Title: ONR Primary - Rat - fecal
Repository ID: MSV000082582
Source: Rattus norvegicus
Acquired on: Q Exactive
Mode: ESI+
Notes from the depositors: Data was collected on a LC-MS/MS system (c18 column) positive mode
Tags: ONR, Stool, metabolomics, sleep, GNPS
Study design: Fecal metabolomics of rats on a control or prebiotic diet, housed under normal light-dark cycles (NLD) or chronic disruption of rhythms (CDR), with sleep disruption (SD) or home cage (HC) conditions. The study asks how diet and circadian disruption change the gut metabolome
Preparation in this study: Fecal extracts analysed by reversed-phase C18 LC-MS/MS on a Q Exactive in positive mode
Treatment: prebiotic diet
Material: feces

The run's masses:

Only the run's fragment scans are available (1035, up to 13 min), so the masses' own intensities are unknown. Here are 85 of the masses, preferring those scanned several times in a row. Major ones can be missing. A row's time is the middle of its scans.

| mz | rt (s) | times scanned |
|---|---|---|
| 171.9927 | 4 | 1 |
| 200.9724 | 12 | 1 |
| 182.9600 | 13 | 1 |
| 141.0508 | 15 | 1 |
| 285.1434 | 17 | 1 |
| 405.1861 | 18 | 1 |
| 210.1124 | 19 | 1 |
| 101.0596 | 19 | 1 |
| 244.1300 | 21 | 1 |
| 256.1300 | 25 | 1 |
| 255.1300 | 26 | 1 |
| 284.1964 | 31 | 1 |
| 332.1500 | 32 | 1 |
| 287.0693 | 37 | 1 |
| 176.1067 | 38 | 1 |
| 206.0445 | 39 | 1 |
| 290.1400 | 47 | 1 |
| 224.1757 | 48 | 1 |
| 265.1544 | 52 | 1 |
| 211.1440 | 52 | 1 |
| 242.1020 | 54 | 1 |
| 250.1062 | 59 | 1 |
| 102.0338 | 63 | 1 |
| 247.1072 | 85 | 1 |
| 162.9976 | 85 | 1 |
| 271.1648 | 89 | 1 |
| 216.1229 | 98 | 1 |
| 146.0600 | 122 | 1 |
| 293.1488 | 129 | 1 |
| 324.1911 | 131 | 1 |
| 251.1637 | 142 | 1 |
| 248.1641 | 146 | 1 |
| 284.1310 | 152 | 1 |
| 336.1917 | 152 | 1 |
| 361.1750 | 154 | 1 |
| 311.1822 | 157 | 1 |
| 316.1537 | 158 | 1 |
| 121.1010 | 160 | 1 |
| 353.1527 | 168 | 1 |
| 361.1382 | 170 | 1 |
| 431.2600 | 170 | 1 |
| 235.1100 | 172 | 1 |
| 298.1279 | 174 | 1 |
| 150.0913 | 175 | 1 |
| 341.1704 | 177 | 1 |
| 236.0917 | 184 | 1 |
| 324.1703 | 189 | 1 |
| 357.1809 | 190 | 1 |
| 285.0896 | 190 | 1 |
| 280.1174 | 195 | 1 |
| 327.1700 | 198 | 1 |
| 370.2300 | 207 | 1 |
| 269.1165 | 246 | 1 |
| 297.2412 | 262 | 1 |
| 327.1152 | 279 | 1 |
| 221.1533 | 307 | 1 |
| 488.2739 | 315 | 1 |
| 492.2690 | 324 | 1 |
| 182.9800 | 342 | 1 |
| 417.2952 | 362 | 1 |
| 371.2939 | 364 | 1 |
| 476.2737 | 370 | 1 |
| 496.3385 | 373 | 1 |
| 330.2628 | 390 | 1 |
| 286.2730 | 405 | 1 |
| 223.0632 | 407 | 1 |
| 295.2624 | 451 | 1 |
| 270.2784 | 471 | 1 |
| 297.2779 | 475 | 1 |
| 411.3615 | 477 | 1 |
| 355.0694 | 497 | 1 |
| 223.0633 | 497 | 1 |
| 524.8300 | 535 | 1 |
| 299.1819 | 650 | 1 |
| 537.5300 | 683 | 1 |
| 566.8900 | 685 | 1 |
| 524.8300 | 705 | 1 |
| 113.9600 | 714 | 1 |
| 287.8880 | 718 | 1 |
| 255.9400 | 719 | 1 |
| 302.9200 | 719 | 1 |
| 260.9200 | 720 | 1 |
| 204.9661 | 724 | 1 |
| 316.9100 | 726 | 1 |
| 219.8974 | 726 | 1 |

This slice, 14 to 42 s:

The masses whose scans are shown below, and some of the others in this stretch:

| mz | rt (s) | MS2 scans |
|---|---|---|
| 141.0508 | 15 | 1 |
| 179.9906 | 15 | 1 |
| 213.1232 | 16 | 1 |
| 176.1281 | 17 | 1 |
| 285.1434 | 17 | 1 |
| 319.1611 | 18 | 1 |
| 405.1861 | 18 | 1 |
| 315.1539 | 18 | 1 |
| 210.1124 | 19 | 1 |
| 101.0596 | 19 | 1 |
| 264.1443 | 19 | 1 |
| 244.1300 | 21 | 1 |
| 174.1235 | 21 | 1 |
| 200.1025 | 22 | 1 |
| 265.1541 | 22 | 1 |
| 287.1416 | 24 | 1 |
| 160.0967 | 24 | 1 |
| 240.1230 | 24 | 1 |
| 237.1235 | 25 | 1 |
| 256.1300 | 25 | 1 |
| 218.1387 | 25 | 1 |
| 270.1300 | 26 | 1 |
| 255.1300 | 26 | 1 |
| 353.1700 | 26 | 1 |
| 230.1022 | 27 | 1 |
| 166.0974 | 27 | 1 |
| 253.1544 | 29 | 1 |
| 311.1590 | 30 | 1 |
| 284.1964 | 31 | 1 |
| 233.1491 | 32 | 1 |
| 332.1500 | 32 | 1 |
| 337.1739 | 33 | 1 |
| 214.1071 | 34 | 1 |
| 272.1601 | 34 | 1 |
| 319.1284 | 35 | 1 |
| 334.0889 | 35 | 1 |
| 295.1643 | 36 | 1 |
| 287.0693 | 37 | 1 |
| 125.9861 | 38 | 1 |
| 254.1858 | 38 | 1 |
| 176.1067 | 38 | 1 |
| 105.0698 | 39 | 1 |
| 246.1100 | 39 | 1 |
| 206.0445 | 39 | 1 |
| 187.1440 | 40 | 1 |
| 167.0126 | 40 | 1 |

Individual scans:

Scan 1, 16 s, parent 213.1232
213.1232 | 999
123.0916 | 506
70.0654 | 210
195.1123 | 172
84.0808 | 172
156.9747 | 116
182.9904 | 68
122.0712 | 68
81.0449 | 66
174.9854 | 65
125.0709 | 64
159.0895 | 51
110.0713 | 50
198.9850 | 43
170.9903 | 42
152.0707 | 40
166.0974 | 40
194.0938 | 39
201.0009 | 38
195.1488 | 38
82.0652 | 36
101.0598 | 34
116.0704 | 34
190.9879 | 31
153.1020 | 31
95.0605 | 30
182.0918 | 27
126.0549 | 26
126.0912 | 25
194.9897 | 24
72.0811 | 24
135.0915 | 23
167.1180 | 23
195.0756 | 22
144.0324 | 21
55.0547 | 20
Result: The ion is C10H17N2O3+.
Ranked candidates for C10H16N2O3 [M+H]+:
Pro-Pro, O=C(O)C1CCCN1C(=O)C1CCCN1 0.35
other 0.65
Fragment ions:
70.0654 C4H8N+
72.0811 C4H10N+
81.0449 C4H5N2+
82.0652 C5H8N+
84.0808 C5H10N+
95.0605 C5H7N2+
101.0598 C5H9O2+
116.0704 C5H10NO2+
123.0916 C7H11N2+
125.0709 C6H9N2O+
126.0549 C6H8NO2+
126.0912 C7H12NO+
135.0915 C8H11N2+
152.0707 C8H10NO2+
153.1020 C8H13N2O+
167.1180 C9H15N2O+
195.1123 C10H15N2O2+
213.1232 C10H17N2O3+ precursor

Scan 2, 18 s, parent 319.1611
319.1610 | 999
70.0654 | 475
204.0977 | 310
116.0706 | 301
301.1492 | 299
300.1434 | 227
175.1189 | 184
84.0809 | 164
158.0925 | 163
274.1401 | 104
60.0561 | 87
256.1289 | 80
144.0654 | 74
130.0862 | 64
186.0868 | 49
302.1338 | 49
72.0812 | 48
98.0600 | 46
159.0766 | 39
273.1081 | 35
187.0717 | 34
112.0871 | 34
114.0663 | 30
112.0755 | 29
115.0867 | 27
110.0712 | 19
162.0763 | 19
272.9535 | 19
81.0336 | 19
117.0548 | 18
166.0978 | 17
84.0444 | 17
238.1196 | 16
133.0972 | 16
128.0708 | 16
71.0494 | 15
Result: C12H23N4O6+; most likely C12H22N4O6 as [M+H]+. No structure assigned.
Ranked candidates for C12H22N4O6 [M+H]+:
Imidazolone A, NC(CCCN=C1NC(=O)C(CC(O)C(O)CO)N1)C(=O)O 0.32
NC1=NC(CC(O)C(O)CO)C(=O)N1CCCC(N)C(=O)O 0.09
N=C1NC(=O)C(CC(O)C(O)CO)N1CCCC(N)C(=O)O 0.07
CC1(O)NC(=NCCCC(N)C(=O)O)NC(C)(C(=O)O)C1O 0.04
other 0.48
Fragment ions:
70.0654 C4H8N+
72.0812 C4H10N+
84.0809 C5H10N+
98.0600 C5H8NO+
110.0712 C5H8N3+
112.0755 C6H10NO+
112.0871 C5H10N3+
114.0663 C4H8N3O+
115.0867 C5H11N2O+
116.0706 C5H10NO2+
130.0862 C6H12NO2+
144.0654 C6H10NO3+
158.0925 C6H12N3O2+
159.0766 C6H11N2O3+
175.1189 C6H15N4O2+
186.0868 C7H12N3O3+
187.0717 C7H11N2O4+
204.0977 C7H14N3O4+
256.1289 C11H18N3O4+
273.1081 C11H17N2O6+
274.1401 C11H20N3O5+
300.1434 C12H20N4O5+•
301.1492 C12H21N4O5+
302.1338 C12H20N3O6+
319.1610 C12H23N4O6+ precursor

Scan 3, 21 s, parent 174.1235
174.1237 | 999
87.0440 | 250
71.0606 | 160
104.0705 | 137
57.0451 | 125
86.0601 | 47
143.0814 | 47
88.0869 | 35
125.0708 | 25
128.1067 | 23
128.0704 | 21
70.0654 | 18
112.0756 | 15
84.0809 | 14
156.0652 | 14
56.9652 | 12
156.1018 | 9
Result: C7H16N3O2+; most likely C7H15N3O2 as [M+H]+. No structure assigned. Likely class: Carboxylic acids and derivatives.
Ranked candidates for C7H15N3O2 [M+H]+:
CN=C(NC)NCCCC(=O)O (in silico) 0.21
other 0.79
Fragment ions:
57.0451 C2H5N2+
70.0654 C4H8N+
71.0606 C3H7N2+
84.0809 C5H10N+
86.0601 C4H8NO+
87.0440 C4H7O2+
88.0869 C3H10N3+
104.0705 C4H10NO2+
112.0756 C6H10NO+
125.0708 C6H9N2O+
128.0704 C6H10NO2+
143.0814 C6H11N2O2+
174.1237 C7H16N3O2+ precursor

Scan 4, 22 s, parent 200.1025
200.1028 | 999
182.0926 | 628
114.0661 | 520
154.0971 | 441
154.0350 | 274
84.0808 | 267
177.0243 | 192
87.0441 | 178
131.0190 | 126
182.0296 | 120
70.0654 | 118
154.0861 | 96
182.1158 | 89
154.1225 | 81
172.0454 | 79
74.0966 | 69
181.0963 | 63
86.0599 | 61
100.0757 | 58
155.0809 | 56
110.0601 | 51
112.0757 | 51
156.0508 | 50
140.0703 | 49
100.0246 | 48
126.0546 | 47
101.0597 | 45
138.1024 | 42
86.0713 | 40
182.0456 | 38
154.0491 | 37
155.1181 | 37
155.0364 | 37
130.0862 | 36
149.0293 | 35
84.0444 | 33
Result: C8H14N3O3+; most likely C8H13N3O3 as [M+H]+. No structure assigned.
Fragment ions:
70.0654 C4H8N+
74.0966 C4H12N+
84.0444 C4H6NO+
84.0808 C5H10N+
86.0599 C4H8NO+
86.0713 C3H8N3+
87.0441 C4H7O2+
100.0757 C5H10NO+
101.0597 C5H9O2+
110.0601 C6H8NO+
112.0757 C6H10NO+
114.0661 C4H8N3O+
126.0546 C6H8NO2+
130.0862 C6H12NO2+
138.1024 C7H12N3+
140.0703 C7H10NO2+
154.0491 C7H8NO3+
154.0971 C7H12N3O+
155.0809 C7H11N2O2+
182.0926 C8H12N3O2+
200.1028 C8H14N3O3+ precursor

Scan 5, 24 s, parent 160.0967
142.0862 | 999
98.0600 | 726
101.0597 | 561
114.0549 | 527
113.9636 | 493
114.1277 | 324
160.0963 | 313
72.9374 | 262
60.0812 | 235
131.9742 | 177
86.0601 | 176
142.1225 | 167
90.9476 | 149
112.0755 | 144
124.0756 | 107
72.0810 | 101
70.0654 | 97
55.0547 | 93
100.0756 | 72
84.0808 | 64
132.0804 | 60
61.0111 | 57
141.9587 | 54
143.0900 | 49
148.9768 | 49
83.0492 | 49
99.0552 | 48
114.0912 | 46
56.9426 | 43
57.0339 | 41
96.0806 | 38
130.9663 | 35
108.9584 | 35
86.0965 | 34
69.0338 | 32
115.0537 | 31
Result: C7H14NO3+; most likely C7H13NO3 as [M+H]+. No structure assigned.
Ranked candidates for C7H13NO3 [M+H]+:
1-(2,3-dihydroxypropyl)pyrrolidin-2-one, O=C1CCCN1CC(O)CO (in silico) 0.12
other 0.88
Fragment ions:
55.0547 C4H7+
57.0339 C3H5O+
60.0812 C3H10N+
70.0654 C4H8N+
72.0810 C4H10N+
83.0492 C5H7O+
84.0808 C5H10N+
86.0601 C4H8NO+
98.0600 C5H8NO+
100.0756 C5H10NO+
101.0597 C5H9O2+
112.0755 C6H10NO+
114.0549 C5H8NO2+
114.0912 C6H12NO+
124.0756 C7H10NO+
142.0862 C7H12NO2+
160.0963 C7H14NO3+ precursor

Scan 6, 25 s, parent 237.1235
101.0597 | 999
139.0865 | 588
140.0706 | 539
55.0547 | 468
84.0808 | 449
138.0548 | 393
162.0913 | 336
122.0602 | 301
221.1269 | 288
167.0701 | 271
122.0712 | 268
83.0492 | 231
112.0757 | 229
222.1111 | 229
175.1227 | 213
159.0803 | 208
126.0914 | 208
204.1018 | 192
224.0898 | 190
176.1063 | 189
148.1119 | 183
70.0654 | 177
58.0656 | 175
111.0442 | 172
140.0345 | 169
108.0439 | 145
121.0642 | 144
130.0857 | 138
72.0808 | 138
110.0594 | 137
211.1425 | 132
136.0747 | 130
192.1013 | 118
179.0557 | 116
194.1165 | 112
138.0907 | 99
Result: Tentative composition C12H17N2O3+.
Fragment ions:
55.0547 C4H7+
58.0656 C3H8N+
70.0654 C4H8N+
72.0808 C4H10N+
83.0492 C5H7O+
84.0808 C5H10N+
101.0597 C5H9O2+
108.0439 C6H6NO+
110.0594 C6H8NO+
111.0442 C6H7O2+
112.0757 C6H10NO+
121.0642 C8H9O+
122.0602 C7H8NO+
126.0914 C7H12NO+
130.0857 C6H12NO2+
136.0747 C8H10NO+
138.0548 C7H8NO2+
138.0907 C8H12NO+
139.0865 C7H11N2O+
140.0345 C6H6NO3+
140.0706 C7H10NO2+
148.1119 C10H14N+
159.0803 C11H11O+
162.0913 C10H12NO+
167.0701 C9H11O3+
175.1227 C11H15N2+
176.1063 C11H14NO+
192.1013 C11H14NO2+
194.1165 C11H16NO2+

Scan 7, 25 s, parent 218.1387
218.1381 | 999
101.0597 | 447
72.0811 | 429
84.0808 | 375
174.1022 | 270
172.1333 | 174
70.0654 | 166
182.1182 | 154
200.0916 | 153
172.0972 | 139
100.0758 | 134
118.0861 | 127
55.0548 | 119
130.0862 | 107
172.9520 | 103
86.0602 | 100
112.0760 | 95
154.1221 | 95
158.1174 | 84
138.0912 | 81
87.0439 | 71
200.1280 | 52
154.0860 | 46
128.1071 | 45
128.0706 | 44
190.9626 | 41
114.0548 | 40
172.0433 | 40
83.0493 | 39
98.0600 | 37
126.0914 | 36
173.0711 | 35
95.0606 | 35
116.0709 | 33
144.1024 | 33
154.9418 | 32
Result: The ion is C10H20NO4+.
Fragment ions:
55.0548 C4H7+
70.0654 C4H8N+
72.0811 C4H10N+
83.0493 C5H7O+
84.0808 C5H10N+
86.0602 C4H8NO+
87.0439 C4H7O2+
98.0600 C5H8NO+
100.0758 C5H10NO+
101.0597 C5H9O2+
112.0760 C6H10NO+
114.0548 C5H8NO2+
116.0709 C5H10NO2+
118.0861 C5H12NO2+
126.0914 C7H12NO+
128.0706 C6H10NO2+
128.1071 C7H14NO+
130.0862 C6H12NO2+
138.0912 C8H12NO+
144.1024 C7H14NO2+
154.0860 C8H12NO2+
154.1221 C9H16NO+
158.1174 C8H16NO2+
172.0972 C8H14NO3+
172.1333 C9H18NO2+
182.1182 C10H16NO2+
200.1280 C10H18NO3+
218.1381 C10H20NO4+ precursor

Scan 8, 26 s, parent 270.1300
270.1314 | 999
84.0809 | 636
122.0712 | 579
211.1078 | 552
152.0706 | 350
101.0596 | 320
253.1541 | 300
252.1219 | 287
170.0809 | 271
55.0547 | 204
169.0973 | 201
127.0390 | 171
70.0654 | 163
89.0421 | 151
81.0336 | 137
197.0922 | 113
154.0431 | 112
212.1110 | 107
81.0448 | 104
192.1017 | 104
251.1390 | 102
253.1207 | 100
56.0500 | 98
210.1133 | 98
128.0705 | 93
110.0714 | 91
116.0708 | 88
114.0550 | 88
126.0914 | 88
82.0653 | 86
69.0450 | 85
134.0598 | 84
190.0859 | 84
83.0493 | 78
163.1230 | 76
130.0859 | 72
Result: The ion is C11H21NNaO5+. This ion alone may not settle the call.
Fragment ions:
55.0547 C4H7+
56.0500 C3H6N+
70.0654 C4H8N+
81.0336 C5H5O+
82.0653 C5H8N+
83.0493 C5H7O+
84.0809 C5H10N+
101.0596 C5H9O2+
114.0550 C5H8NO2+
116.0708 C5H10NO2+
126.0914 C7H12NO+
127.0390 C6H7O3+
128.0705 C6H10NO2+
130.0859 C6H12NO2+
134.0598 C8H8NO+
152.0706 C8H10NO2+
170.0809 C8H12NO3+
192.1017 C11H14NO2+
210.1133 C11H16NO3+
252.1219 C11H19NNaO4+
270.1314 C11H21NNaO5+ precursor

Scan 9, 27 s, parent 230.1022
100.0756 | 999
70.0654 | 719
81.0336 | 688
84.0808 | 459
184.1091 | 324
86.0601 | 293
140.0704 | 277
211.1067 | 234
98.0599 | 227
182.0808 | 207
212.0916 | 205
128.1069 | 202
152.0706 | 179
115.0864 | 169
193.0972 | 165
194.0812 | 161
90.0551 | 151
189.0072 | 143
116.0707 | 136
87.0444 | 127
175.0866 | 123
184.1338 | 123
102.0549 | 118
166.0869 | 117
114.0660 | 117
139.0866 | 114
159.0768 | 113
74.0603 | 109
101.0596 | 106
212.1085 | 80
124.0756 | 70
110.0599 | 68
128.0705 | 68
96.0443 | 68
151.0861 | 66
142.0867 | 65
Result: The ion is C10H16NO5+.
Fragment ions:
70.0654 C4H8N+
74.0603 C3H8NO+
81.0336 C5H5O+
84.0808 C5H10N+
86.0601 C4H8NO+
87.0444 C4H7O2+
90.0551 C3H8NO2+
96.0443 C5H6NO+
98.0599 C5H8NO+
100.0756 C5H10NO+
101.0596 C5H9O2+
102.0549 C4H8NO2+
110.0599 C6H8NO+
116.0707 C5H10NO2+
124.0756 C7H10NO+
128.0705 C6H10NO2+
128.1069 C7H14NO+
140.0704 C7H10NO2+
142.0867 C7H12NO2+
152.0706 C8H10NO2+
166.0869 C9H12NO2+
182.0808 C9H12NO3+
194.0812 C10H12NO3+
212.0916 C10H14NO4+

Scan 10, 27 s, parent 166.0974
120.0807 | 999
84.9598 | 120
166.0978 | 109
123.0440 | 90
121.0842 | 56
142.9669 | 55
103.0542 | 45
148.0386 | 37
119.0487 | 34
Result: Tentative composition C8H12N3O+. This ion alone may not settle the call.

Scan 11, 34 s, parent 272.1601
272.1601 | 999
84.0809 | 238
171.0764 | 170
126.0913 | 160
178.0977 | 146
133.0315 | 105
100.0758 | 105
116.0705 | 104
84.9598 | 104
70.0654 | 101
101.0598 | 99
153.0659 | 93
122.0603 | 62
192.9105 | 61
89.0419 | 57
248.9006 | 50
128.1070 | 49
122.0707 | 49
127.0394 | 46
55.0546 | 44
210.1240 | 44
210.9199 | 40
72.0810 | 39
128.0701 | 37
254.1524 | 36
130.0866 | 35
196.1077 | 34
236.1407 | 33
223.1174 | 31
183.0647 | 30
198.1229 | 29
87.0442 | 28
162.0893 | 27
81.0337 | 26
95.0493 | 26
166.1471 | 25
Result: Tentative composition C12H22N3O4+.
Fragment ions:
55.0546 C4H7+
70.0654 C4H8N+
72.0810 C4H10N+
81.0337 C5H5O+
84.0809 C5H10N+
87.0442 C4H7O2+
95.0493 C6H7O+
100.0758 C5H10NO+
101.0598 C5H9O2+
116.0705 C5H10NO2+
122.0603 C7H8NO+
122.0707 C6H8N3+
126.0913 C7H12NO+
127.0394 C6H7O3+
128.0701 C6H10NO2+
128.1070 C7H14NO+
130.0866 C6H12NO2+
153.0659 C7H9N2O2+
171.0764 C7H11N2O3+
178.0977 C9H12N3O+
183.0647 C9H11O4+
196.1077 C9H14N3O2+
198.1229 C9H16N3O2+
210.1240 C10H16N3O2+
236.1407 C12H18N3O2+
272.1601 C12H22N3O4+ precursor

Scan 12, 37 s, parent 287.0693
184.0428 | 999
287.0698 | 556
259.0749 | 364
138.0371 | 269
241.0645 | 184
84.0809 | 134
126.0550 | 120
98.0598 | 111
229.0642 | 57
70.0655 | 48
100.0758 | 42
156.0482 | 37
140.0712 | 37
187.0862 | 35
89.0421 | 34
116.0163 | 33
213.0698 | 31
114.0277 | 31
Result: The ion is C11H15N2O5S+.
Fragment ions:
70.0655 C4H8N+
84.0809 C5H10N+
98.0598 C5H8NO+
100.0758 C5H10NO+
126.0550 C6H8NO2+
138.0371 C7H8NS+
184.0428 C8H10NO2S+
229.0642 C9H13N2O3S+
241.0645 C10H13N2O3S+
259.0749 C10H15N2O4S+
287.0698 C11H15N2O5S+ precursor

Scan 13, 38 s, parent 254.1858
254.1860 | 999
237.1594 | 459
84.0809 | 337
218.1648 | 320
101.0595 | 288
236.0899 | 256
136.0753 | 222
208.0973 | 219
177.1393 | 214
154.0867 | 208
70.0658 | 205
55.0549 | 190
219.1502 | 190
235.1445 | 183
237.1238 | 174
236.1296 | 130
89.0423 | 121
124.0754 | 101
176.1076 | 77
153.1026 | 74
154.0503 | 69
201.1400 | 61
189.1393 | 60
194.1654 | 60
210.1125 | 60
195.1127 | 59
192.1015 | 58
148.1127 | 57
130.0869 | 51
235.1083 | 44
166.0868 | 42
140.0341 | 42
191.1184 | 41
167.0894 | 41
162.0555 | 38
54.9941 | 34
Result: The ion is C13H24N3O2+.
Fragment ions:
55.0549 C4H7+
70.0658 C4H8N+
84.0809 C5H10N+
101.0595 C5H9O2+
124.0754 C7H10NO+
130.0869 C6H12NO2+
136.0753 C8H10NO+
148.1127 C10H14N+
153.1026 C8H13N2O+
154.0867 C8H12NO2+
166.0868 C9H12NO2+
176.1076 C11H14NO+
177.1393 C11H17N2+
189.1393 C12H17N2+
191.1184 C11H15N2O+
194.1654 C11H20N3+
195.1127 C10H15N2O2+
218.1648 C13H20N3+
219.1502 C13H19N2O+
237.1594 C13H21N2O2+
254.1860 C13H24N3O2+ precursor

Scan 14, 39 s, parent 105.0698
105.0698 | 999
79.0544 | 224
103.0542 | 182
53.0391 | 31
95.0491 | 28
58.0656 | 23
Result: The ion is C8H9+.
Fragment ions:
53.0391 C4H5+
79.0544 C6H7+
105.0698 C8H9+ precursor

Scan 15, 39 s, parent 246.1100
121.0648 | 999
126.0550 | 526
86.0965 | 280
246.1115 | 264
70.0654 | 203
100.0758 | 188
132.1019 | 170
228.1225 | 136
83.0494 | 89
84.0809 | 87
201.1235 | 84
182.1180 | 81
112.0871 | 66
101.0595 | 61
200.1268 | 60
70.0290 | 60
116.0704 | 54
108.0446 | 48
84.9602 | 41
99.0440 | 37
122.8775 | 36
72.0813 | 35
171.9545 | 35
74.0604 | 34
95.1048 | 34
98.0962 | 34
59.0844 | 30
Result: The ion is C14H16NO3+.
Fragment ions:
70.0290 C3H4NO+
70.0654 C4H8N+
83.0494 C5H7O+
84.0809 C5H10N+
100.0758 C5H10NO+
101.0595 C5H9O2+
108.0446 C6H6NO+
116.0704 C5H10NO2+
121.0648 C8H9O+
126.0550 C6H8NO2+
246.1115 C14H16NO3+ precursor

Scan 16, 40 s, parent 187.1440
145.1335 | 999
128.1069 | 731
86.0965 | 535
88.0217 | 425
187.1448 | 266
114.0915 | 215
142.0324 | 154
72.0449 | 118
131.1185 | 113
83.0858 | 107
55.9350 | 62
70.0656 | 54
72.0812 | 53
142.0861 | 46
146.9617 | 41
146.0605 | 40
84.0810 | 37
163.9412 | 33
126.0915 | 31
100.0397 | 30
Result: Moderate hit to N-(5-acetamidopentyl)acetamide, CC(=O)NCCCCCNC(C)=O; C9H18N2O2 as [M+H]+. The formula is firmer than the structure.
Fragment ions:
72.0449 C3H6NO+
72.0812 C4H10N+
86.0965 C5H12N+
114.0915 C6H12NO+
126.0915 C7H12NO+
128.1069 C7H14NO+
131.1185 C6H15N2O+
145.1335 C7H17N2O+
187.1448 C9H19N2O2+ precursor

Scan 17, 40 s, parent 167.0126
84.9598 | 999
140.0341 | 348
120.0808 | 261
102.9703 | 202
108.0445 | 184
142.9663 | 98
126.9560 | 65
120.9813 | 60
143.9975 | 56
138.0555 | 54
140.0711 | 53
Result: Probably not a sample metabolite as such: calcium adduct ion, CaC5H7N2O2+.

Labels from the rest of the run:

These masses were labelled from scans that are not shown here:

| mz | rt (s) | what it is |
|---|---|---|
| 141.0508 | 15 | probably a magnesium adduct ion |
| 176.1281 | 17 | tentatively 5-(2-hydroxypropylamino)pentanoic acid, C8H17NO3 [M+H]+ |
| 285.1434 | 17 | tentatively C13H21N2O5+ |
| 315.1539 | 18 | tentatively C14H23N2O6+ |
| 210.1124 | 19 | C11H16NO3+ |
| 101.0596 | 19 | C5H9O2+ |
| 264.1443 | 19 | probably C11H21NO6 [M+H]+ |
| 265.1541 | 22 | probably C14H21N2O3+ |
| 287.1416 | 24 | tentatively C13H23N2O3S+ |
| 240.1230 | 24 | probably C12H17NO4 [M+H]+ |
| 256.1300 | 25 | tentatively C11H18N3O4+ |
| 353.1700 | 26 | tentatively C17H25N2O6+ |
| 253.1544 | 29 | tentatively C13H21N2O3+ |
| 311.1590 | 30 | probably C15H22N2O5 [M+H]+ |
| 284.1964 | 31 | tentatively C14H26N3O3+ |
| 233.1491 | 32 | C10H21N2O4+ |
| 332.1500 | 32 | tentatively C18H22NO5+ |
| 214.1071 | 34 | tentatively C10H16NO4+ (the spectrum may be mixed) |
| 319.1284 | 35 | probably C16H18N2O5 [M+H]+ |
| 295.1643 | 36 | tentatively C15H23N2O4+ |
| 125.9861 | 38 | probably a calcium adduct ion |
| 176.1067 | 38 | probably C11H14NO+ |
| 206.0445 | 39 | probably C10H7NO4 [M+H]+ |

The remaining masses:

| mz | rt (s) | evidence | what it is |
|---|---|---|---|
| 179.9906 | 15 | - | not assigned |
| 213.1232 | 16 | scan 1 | C10H17N2O3+ |
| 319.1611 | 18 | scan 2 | probably C12H22N4O6 [M+H]+ |
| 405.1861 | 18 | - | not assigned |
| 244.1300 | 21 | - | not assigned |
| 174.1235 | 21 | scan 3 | probably C7H15N3O2 [M+H]+ |
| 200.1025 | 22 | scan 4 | probably C8H13N3O3 [M+H]+ |
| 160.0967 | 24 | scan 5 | probably C7H13NO3 [M+H]+ |
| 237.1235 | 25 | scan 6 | tentatively C12H17N2O3+ |
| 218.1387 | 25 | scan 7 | C10H20NO4+ |
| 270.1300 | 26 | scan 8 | probably C11H21NNaO5+ |
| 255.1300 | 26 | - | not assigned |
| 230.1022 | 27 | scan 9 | C10H16NO5+ |
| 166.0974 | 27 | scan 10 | tentatively C8H12N3O+ |
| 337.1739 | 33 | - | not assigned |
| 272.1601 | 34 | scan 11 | tentatively C12H22N3O4+ |
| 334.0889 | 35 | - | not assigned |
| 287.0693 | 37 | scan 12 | C11H15N2O5S+ |
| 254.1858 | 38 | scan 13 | C13H24N3O2+ |
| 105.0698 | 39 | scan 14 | C8H9+ |
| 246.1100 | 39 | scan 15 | C14H16NO3+ |
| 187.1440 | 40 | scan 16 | tentatively N-(5-acetamidopentyl)acetamide or an isomer, C9H18N2O2 [M+H]+ |
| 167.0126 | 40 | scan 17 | probably a calcium adduct ion |